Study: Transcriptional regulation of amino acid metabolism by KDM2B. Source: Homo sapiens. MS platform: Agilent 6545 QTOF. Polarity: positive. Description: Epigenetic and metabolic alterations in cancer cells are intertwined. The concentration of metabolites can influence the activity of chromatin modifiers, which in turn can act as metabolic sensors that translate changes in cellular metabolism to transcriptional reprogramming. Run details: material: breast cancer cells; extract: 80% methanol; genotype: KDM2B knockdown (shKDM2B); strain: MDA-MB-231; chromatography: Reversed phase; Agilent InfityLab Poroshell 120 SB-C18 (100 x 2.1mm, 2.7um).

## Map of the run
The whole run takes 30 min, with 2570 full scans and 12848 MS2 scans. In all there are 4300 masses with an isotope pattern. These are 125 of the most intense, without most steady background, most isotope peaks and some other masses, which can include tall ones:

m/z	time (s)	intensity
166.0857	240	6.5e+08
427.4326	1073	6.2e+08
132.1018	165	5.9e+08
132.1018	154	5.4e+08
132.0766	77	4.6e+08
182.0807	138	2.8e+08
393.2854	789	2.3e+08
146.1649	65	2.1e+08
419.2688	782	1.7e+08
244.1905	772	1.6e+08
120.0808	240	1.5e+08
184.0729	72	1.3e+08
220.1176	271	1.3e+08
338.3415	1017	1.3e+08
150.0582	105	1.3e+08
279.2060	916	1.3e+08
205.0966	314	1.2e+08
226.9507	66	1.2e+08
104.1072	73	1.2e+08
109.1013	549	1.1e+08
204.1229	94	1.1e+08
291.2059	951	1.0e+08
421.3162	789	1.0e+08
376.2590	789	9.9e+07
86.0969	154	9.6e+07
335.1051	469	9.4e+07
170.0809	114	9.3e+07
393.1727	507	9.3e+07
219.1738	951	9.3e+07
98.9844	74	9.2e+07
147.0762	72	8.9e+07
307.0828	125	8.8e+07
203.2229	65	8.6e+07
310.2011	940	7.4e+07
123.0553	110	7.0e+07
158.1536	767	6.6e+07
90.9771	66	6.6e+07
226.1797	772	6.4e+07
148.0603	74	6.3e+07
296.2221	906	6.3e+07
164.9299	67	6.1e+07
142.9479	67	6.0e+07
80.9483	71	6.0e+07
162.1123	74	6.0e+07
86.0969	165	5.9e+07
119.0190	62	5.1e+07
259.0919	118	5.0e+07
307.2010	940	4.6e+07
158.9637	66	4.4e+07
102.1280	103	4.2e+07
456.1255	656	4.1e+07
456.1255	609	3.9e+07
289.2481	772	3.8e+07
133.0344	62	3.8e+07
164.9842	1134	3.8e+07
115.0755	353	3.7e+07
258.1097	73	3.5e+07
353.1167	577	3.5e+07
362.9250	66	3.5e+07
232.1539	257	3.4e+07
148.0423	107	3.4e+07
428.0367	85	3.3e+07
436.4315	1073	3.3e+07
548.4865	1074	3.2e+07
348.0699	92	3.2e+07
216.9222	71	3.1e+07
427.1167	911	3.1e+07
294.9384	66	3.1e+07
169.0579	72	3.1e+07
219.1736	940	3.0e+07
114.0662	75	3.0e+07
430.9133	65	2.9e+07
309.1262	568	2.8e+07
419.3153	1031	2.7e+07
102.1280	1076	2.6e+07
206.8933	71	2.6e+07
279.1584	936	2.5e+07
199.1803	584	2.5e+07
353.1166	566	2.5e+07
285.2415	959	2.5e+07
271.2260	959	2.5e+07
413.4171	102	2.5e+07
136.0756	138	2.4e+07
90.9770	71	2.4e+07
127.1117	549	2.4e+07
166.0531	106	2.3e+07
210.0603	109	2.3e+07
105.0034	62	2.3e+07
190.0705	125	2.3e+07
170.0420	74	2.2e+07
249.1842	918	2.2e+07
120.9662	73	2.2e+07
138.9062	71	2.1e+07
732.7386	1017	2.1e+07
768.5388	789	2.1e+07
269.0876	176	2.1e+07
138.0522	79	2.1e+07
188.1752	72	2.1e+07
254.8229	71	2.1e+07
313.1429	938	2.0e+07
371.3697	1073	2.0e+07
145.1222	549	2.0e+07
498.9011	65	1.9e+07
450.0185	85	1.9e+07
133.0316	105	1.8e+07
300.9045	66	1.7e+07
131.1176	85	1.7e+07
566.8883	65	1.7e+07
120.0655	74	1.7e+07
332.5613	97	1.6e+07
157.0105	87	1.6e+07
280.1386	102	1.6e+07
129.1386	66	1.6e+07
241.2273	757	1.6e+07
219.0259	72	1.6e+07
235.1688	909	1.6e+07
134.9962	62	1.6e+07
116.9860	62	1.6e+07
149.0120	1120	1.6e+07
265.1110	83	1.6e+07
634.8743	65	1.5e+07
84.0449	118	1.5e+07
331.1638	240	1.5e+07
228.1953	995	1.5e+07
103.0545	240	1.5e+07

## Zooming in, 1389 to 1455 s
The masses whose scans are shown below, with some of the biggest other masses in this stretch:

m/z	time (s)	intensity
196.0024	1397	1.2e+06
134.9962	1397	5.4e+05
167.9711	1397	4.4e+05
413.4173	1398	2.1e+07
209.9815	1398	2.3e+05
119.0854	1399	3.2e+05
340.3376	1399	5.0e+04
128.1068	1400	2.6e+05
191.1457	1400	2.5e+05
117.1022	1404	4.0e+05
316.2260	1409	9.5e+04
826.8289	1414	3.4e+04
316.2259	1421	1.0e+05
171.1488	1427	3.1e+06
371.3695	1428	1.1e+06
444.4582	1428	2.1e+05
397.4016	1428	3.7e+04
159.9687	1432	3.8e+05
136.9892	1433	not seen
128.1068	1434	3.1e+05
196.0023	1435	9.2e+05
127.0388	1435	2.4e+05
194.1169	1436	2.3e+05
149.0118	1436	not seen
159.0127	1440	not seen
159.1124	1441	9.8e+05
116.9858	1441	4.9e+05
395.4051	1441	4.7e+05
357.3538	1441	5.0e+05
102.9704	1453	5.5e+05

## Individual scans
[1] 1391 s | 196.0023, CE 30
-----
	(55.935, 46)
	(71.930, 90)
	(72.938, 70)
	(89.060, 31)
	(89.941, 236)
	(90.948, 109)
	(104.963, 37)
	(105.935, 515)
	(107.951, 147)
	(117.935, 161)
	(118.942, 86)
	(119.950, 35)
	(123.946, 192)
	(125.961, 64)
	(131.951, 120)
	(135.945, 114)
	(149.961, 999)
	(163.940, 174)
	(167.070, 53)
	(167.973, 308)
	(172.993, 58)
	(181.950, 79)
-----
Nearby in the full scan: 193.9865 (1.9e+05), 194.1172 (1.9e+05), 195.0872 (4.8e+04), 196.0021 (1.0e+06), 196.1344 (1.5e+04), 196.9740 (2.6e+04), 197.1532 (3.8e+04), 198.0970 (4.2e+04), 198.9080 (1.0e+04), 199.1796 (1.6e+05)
Likely inorganic or metal-containing ion. Estimated probability 0.80.

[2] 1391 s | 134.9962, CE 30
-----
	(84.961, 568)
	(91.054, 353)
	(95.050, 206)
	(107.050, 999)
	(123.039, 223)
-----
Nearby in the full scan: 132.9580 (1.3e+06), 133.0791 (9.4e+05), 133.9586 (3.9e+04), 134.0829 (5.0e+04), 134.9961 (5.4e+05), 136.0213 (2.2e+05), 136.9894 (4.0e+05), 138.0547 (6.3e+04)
Not annotated.

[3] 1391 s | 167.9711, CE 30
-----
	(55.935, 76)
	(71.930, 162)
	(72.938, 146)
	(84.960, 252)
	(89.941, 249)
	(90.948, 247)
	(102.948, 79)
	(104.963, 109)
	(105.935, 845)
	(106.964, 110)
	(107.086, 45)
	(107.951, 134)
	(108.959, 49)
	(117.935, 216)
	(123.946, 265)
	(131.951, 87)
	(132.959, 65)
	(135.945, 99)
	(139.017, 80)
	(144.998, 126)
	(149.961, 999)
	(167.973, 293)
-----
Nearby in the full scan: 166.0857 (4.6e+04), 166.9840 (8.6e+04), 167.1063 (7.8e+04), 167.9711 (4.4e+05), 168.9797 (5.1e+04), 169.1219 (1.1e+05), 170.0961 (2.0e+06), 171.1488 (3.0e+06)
Likely inorganic or metal-containing ion. Estimated probability 0.80.

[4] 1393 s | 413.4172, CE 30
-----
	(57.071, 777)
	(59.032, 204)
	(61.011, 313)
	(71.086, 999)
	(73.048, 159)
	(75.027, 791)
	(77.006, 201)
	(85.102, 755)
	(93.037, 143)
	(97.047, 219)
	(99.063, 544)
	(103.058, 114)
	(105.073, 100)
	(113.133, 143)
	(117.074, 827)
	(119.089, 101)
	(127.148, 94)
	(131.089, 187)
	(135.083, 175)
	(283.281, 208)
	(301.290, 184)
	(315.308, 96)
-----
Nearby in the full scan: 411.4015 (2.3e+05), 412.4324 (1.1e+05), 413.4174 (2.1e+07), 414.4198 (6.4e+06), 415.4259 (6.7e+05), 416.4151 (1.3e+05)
Small ions: 113.133 C8H17+, 85.102 C6H13+, 71.086 C5H11+.

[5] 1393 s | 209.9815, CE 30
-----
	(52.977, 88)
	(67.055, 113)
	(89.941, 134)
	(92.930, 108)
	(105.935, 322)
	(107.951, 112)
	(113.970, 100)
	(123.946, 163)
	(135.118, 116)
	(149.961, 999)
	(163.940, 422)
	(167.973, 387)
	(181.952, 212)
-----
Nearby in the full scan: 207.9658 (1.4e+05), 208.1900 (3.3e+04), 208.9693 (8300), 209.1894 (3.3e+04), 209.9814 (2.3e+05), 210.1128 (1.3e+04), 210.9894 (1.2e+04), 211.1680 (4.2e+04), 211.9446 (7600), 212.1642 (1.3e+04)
Likely inorganic or metal-containing ion. Estimated probability 0.80.

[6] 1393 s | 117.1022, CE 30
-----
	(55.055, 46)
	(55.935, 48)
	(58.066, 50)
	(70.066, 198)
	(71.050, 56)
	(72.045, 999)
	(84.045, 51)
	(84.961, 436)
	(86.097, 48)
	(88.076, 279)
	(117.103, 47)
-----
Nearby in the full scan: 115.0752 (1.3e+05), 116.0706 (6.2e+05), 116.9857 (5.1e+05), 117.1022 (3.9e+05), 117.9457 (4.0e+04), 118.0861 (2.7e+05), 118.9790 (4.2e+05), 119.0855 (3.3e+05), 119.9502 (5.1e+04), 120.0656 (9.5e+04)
Likely formula C5H12N2O ([M+H]+, ion C5H13N2O+). Estimated probability 0.90. The spectrum may be mixed.
Structure candidates for C5H12N2O [M+H]+, most likely first:
  Tetramethylurea, CN(C)C(=O)N(C)C: 53%
  3-amino-N,N-dimethylpropanamide, CN(C)C(=O)CCN: 3%
  not listed: 44%
Assigned peaks:
  55.055 C4H7+
  58.066 C3H8N+
  70.066 C4H8N+
  71.050 C4H7O+
  72.045 C3H6NO+
  88.076 C4H10NO+
  117.103 C5H13N2O+ precursor

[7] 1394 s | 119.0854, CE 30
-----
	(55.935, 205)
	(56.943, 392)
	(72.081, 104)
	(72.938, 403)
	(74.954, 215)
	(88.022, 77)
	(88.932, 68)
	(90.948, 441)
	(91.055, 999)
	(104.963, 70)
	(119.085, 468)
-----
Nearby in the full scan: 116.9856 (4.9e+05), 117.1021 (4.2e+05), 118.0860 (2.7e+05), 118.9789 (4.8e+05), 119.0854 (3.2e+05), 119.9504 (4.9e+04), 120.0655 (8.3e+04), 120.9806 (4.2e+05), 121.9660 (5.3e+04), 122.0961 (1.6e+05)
Ion formula C9H11+; adduct and structure open. Possibly formed in the source. The spectrum may be mixed.

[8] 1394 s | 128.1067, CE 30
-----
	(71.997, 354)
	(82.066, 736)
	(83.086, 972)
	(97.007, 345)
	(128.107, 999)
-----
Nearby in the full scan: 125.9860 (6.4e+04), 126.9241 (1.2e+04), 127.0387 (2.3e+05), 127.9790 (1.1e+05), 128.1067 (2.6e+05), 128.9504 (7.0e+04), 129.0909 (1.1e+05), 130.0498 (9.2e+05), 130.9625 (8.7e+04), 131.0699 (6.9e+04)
Likely formula C7H13NO ([M+H]+, ion C7H14NO+). Estimated probability 0.78.
Structure candidates for C7H13NO [M+H]+, most likely first:
  N-Cyclohexylformamide, O=CNC1CCCCC1: 41%
  Cyclohexanecarboxamide, NC(=O)C1CCCCC1: 25%
  N-[(1-methylcyclopentyl)methylidene]hydroxylamine, CC1(C=NO)CCCC1: 3%
  not listed: 31%
Assigned peaks:
  82.066 C5H8N+
  83.086 C6H11+
  128.107 C7H14NO+ precursor

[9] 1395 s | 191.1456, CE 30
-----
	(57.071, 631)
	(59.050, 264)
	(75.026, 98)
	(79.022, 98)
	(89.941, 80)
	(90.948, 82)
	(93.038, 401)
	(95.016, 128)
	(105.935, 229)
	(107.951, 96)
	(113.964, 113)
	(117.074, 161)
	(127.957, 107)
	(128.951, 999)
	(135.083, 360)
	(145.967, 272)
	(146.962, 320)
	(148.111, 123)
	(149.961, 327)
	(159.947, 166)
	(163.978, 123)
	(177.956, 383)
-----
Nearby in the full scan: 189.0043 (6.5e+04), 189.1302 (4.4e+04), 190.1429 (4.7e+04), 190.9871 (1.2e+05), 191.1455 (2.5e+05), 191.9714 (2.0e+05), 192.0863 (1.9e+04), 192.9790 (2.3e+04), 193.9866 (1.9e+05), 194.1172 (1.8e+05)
Losses from the precursor: C4H8 to 135.083.

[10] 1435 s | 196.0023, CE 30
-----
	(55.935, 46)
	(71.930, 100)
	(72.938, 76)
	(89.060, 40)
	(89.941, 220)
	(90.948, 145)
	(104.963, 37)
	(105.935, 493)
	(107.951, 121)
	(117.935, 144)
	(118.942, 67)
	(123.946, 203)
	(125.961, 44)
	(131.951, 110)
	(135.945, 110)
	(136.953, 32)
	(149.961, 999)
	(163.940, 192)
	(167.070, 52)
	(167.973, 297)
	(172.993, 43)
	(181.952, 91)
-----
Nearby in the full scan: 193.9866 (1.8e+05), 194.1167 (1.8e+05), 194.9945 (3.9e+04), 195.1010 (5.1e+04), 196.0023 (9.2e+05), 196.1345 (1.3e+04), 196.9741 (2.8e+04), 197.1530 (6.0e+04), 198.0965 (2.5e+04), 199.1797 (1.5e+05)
Likely inorganic or metal-containing ion. Estimated probability 0.80.

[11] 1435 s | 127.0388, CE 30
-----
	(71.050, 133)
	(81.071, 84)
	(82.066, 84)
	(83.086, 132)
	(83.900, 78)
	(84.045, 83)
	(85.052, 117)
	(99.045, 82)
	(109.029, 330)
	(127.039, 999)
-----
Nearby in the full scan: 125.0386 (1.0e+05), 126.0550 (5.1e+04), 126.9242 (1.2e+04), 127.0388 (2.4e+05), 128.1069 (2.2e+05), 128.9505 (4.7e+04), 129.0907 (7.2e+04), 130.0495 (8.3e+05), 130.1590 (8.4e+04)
Best ion formula, uncertain: C6H7O3+.

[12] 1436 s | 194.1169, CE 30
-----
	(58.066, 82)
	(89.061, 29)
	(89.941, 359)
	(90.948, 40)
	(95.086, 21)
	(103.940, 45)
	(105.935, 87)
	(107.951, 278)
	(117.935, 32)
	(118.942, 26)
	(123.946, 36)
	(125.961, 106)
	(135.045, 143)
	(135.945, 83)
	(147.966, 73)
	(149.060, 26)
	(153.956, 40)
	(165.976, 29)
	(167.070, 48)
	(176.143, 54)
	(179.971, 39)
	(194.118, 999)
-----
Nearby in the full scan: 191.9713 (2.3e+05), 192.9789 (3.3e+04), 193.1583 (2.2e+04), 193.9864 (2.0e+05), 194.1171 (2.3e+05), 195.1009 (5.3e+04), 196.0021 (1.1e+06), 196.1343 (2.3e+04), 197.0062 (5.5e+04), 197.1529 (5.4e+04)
Best ion formula, uncertain: C11H16NO2+.

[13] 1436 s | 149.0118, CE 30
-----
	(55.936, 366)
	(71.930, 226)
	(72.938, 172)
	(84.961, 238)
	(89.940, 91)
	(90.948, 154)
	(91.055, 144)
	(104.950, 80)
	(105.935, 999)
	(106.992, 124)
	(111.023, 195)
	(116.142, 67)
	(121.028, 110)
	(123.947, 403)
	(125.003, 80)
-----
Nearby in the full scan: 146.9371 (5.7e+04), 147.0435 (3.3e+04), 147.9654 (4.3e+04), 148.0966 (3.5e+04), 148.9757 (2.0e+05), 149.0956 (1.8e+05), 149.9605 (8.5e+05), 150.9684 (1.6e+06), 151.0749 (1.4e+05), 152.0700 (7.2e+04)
Likely inorganic or metal-containing ion. Estimated probability 0.80.

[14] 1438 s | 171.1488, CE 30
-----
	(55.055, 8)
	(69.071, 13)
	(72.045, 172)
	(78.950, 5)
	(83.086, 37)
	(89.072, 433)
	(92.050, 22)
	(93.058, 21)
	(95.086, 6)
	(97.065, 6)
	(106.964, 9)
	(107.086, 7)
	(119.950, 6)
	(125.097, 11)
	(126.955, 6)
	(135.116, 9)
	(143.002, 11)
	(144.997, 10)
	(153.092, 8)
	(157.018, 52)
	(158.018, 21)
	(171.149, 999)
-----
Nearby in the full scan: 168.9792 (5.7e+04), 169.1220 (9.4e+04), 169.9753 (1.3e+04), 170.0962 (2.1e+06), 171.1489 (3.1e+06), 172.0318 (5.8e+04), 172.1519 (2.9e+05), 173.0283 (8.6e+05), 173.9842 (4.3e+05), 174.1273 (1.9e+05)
[M+H]+ of C9H18N2O; best candidate, uncertain: 3-Cyclohexyl-1,1-dimethylurea, CN(C)C(=O)NC1CCCCC1. Estimated probability 0.64.
Structure candidates for C9H18N2O [M+H]+, most likely first:
  3-Cyclohexyl-1,1-dimethylurea, CN(C)C(=O)NC1CCCCC1: 64%
  not listed: 36%
Assigned peaks:
  72.045 C3H6NO+
  83.086 C6H11+
  89.072 C3H9N2O+
  92.050 C6H6N+
  171.149 C9H19N2O+ precursor

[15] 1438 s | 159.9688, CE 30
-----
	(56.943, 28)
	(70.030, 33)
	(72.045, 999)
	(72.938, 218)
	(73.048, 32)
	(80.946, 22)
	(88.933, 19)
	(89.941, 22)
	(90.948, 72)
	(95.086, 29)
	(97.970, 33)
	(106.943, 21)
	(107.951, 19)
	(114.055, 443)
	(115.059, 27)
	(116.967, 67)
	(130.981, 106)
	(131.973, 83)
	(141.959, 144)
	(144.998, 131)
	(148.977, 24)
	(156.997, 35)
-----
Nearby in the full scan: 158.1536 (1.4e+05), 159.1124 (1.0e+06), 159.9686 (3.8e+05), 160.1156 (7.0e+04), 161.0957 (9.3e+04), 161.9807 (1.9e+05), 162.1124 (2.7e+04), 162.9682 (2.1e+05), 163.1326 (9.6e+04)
Likely inorganic or metal-containing ion. This scan alone may not settle the call. Estimated probability 0.78.

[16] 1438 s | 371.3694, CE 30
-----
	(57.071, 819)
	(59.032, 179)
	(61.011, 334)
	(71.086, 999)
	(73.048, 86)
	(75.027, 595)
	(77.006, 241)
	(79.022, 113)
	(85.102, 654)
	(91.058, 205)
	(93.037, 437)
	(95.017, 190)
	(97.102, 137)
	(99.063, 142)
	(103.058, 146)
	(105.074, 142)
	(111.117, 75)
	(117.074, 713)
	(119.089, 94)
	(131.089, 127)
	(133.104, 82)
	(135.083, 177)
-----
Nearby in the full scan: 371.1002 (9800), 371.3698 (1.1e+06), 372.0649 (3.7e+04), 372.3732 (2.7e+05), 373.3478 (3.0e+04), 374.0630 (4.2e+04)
Small ions: 111.117 C8H15+, 97.102 C7H13+, 85.102 C6H13+, 71.086 C5H11+.

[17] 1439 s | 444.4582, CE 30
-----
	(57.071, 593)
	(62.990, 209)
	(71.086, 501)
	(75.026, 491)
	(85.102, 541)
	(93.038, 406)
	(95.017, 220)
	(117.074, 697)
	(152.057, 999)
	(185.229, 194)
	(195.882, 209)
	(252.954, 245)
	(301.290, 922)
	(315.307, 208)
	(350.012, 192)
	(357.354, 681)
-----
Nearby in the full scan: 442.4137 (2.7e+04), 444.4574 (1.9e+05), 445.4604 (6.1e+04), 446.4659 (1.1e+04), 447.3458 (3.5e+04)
Small ions: 85.102 C6H13+, 71.086 C5H11+.

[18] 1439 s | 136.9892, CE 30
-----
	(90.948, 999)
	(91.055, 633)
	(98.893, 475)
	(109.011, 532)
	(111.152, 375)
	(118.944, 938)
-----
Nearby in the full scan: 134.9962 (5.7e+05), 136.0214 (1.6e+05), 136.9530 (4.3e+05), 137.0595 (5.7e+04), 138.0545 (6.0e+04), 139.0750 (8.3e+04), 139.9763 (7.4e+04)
Likely inorganic or metal-containing ion. This scan alone may not settle the call. Estimated probability 0.78.

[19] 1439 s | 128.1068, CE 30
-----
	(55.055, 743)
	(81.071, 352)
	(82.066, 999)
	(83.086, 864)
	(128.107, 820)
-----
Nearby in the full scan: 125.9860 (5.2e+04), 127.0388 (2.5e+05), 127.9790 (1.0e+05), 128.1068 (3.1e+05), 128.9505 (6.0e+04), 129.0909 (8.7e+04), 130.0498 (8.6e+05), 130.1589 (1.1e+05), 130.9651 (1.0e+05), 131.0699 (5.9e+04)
Likely formula C7H13NO ([M+H]+, ion C7H14NO+). Estimated probability 0.70.
Structure candidates for C7H13NO [M+H]+, most likely first:
  N-Cyclohexylformamide, O=CNC1CCCCC1: 10%
  Cyclohexanecarboxamide, NC(=O)C1CCCCC1: 4%
  (NE)-N-(cyclohexylmethylidene)hydroxylamine, ON=CC1CCCCC1: 4%
  2-hydroxy-4-methylhexanenitrile, CCC(C)CC(O)C#N: 3%
  not listed: 79%
Assigned peaks:
  55.055 C4H7+
  81.071 C6H9+
  82.066 C5H8N+
  83.086 C6H11+
  128.107 C7H14NO+ precursor

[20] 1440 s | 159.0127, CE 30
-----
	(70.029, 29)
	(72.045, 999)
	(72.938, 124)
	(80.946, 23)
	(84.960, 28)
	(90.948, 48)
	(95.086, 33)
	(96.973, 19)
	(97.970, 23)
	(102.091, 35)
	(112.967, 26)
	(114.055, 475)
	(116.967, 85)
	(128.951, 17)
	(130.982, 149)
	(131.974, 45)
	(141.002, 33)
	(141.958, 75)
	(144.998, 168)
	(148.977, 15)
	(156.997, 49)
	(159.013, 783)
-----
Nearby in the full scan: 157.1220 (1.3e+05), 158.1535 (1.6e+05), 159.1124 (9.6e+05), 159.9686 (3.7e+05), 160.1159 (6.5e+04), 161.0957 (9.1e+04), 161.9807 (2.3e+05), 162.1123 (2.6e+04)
Likely inorganic or metal-containing ion. This scan alone may not settle the call. Estimated probability 0.78.

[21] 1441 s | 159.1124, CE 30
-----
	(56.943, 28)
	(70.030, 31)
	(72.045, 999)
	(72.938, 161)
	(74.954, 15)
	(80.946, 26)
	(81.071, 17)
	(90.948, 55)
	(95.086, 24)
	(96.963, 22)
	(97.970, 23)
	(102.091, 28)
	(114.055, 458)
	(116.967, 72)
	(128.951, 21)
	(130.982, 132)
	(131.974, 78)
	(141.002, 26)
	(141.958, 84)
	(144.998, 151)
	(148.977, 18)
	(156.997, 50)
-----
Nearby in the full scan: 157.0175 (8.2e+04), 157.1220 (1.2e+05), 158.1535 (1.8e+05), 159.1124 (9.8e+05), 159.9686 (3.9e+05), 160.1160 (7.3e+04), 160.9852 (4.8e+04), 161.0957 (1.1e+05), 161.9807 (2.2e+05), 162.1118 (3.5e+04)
[M+H]+ of C7H14N2O2; a weak lead is N,N-dimethylmorpholine-4-carboxamide, CN(C)C(=O)N1CCOCC1 or something close to it. Estimated probability 0.51.
Structure candidates for C7H14N2O2 [M+H]+, most likely first:
  N,N-dimethylmorpholine-4-carboxamide, CN(C)C(=O)N1CCOCC1: 48%
  not listed: 52%
Assigned peaks:
  72.045 C3H6NO+
  114.055 C5H8NO2+

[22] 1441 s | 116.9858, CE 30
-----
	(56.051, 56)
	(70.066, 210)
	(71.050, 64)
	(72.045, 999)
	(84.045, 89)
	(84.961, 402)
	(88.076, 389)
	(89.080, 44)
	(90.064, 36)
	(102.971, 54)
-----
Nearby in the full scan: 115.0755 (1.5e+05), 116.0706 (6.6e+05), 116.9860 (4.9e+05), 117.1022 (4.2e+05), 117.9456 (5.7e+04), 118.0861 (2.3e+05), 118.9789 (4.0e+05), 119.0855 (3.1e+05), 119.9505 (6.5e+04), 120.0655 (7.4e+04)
Losses from the precursor: CH4O to 84.961.

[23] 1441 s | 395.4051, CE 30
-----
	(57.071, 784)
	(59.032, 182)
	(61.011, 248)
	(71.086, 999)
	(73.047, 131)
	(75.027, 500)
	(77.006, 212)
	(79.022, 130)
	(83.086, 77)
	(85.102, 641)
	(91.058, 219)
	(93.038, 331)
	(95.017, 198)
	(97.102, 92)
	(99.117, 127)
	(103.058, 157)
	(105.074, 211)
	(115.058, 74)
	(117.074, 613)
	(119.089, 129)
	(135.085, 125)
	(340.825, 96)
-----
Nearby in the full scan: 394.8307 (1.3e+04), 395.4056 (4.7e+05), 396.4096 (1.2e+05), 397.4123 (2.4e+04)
Small ions: 99.117 C7H15+, 97.102 C7H13+, 85.102 C6H13+, 83.086 C6H11+, 71.086 C5H11+.

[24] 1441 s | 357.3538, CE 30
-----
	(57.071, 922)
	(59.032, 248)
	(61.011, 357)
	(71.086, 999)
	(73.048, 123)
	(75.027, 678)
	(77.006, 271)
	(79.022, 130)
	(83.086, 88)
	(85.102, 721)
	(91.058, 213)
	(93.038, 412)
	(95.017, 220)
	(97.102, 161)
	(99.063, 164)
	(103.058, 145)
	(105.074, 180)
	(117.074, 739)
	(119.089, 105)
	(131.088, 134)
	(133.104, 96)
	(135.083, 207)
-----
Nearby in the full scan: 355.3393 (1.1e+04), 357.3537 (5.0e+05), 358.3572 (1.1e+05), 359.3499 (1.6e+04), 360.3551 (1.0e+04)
Small ions: 97.102 C7H13+, 85.102 C6H13+, 83.086 C6H11+, 71.086 C5H11+.

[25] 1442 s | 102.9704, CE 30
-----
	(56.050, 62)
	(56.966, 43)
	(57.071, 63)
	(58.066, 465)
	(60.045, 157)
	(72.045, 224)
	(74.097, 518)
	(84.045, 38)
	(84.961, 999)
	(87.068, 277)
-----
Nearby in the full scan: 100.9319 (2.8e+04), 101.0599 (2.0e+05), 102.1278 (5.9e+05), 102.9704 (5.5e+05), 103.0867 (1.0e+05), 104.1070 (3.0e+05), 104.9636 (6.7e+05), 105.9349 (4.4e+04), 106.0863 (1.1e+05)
Losses from the precursor: H2O to 84.961.

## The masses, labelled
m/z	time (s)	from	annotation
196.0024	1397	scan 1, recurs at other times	probably an inorganic or metal-containing ion (perhaps background, or a peak's tail)
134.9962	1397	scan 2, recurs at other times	not assigned (perhaps background, or a peak's tail)
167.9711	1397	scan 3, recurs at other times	probably an inorganic or metal-containing ion (perhaps background, or a peak's tail)
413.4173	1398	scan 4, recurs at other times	not assigned (perhaps background, or a peak's tail)
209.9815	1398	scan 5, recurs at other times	probably an inorganic or metal-containing ion (perhaps background, or a peak's tail)
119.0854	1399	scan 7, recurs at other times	probably C9H11+ (the spectrum may be mixed) (perhaps background, or a peak's tail)
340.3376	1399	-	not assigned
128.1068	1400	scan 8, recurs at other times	probably C7H13NO [M+H]+ (perhaps background, or a peak's tail)
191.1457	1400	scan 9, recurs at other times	not assigned (perhaps background, or a peak's tail)
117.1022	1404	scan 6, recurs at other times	probably C5H12N2O [M+H]+ (the spectrum may be mixed) (perhaps background, or a peak's tail)
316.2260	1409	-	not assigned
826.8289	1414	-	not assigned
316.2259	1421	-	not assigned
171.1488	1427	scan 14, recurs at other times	tentatively 3-Cyclohexyl-1,1-dimethylurea, C9H18N2O [M+H]+ (perhaps background, or a peak's tail)
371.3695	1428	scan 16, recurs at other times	not assigned (perhaps background, or a peak's tail)
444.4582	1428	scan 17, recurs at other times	not assigned (perhaps background, or a peak's tail)
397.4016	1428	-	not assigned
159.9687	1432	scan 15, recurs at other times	probably an inorganic or metal-containing ion (perhaps background, or a peak's tail)
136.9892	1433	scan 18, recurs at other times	probably an inorganic or metal-containing ion (not in the survey scan, so doubtful) (perhaps background, or a peak's tail)
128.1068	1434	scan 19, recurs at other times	probably C7H13NO [M+H]+ (perhaps background, or a peak's tail)
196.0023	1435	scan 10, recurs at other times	probably an inorganic or metal-containing ion (perhaps background, or a peak's tail)
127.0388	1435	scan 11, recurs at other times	tentatively C6H7O3+ (perhaps background, or a peak's tail)
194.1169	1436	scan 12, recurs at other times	tentatively C11H16NO2+ (perhaps background, or a peak's tail)
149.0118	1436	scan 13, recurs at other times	probably an inorganic or metal-containing ion (not in the survey scan, so doubtful) (perhaps background, or a peak's tail)
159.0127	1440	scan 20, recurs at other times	probably an inorganic or metal-containing ion (not in the survey scan, so doubtful) (perhaps background, or a peak's tail)
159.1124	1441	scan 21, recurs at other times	tentatively N,N-dimethylmorpholine-4-carboxamide or an isomer, C7H14N2O2 [M+H]+ (perhaps background, or a peak's tail)
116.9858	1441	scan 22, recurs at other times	not assigned (perhaps background, or a peak's tail)
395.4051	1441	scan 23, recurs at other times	not assigned (perhaps background, or a peak's tail)
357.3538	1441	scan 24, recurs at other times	not assigned (perhaps background, or a peak's tail)
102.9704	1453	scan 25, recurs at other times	not assigned (perhaps background, or a peak's tail)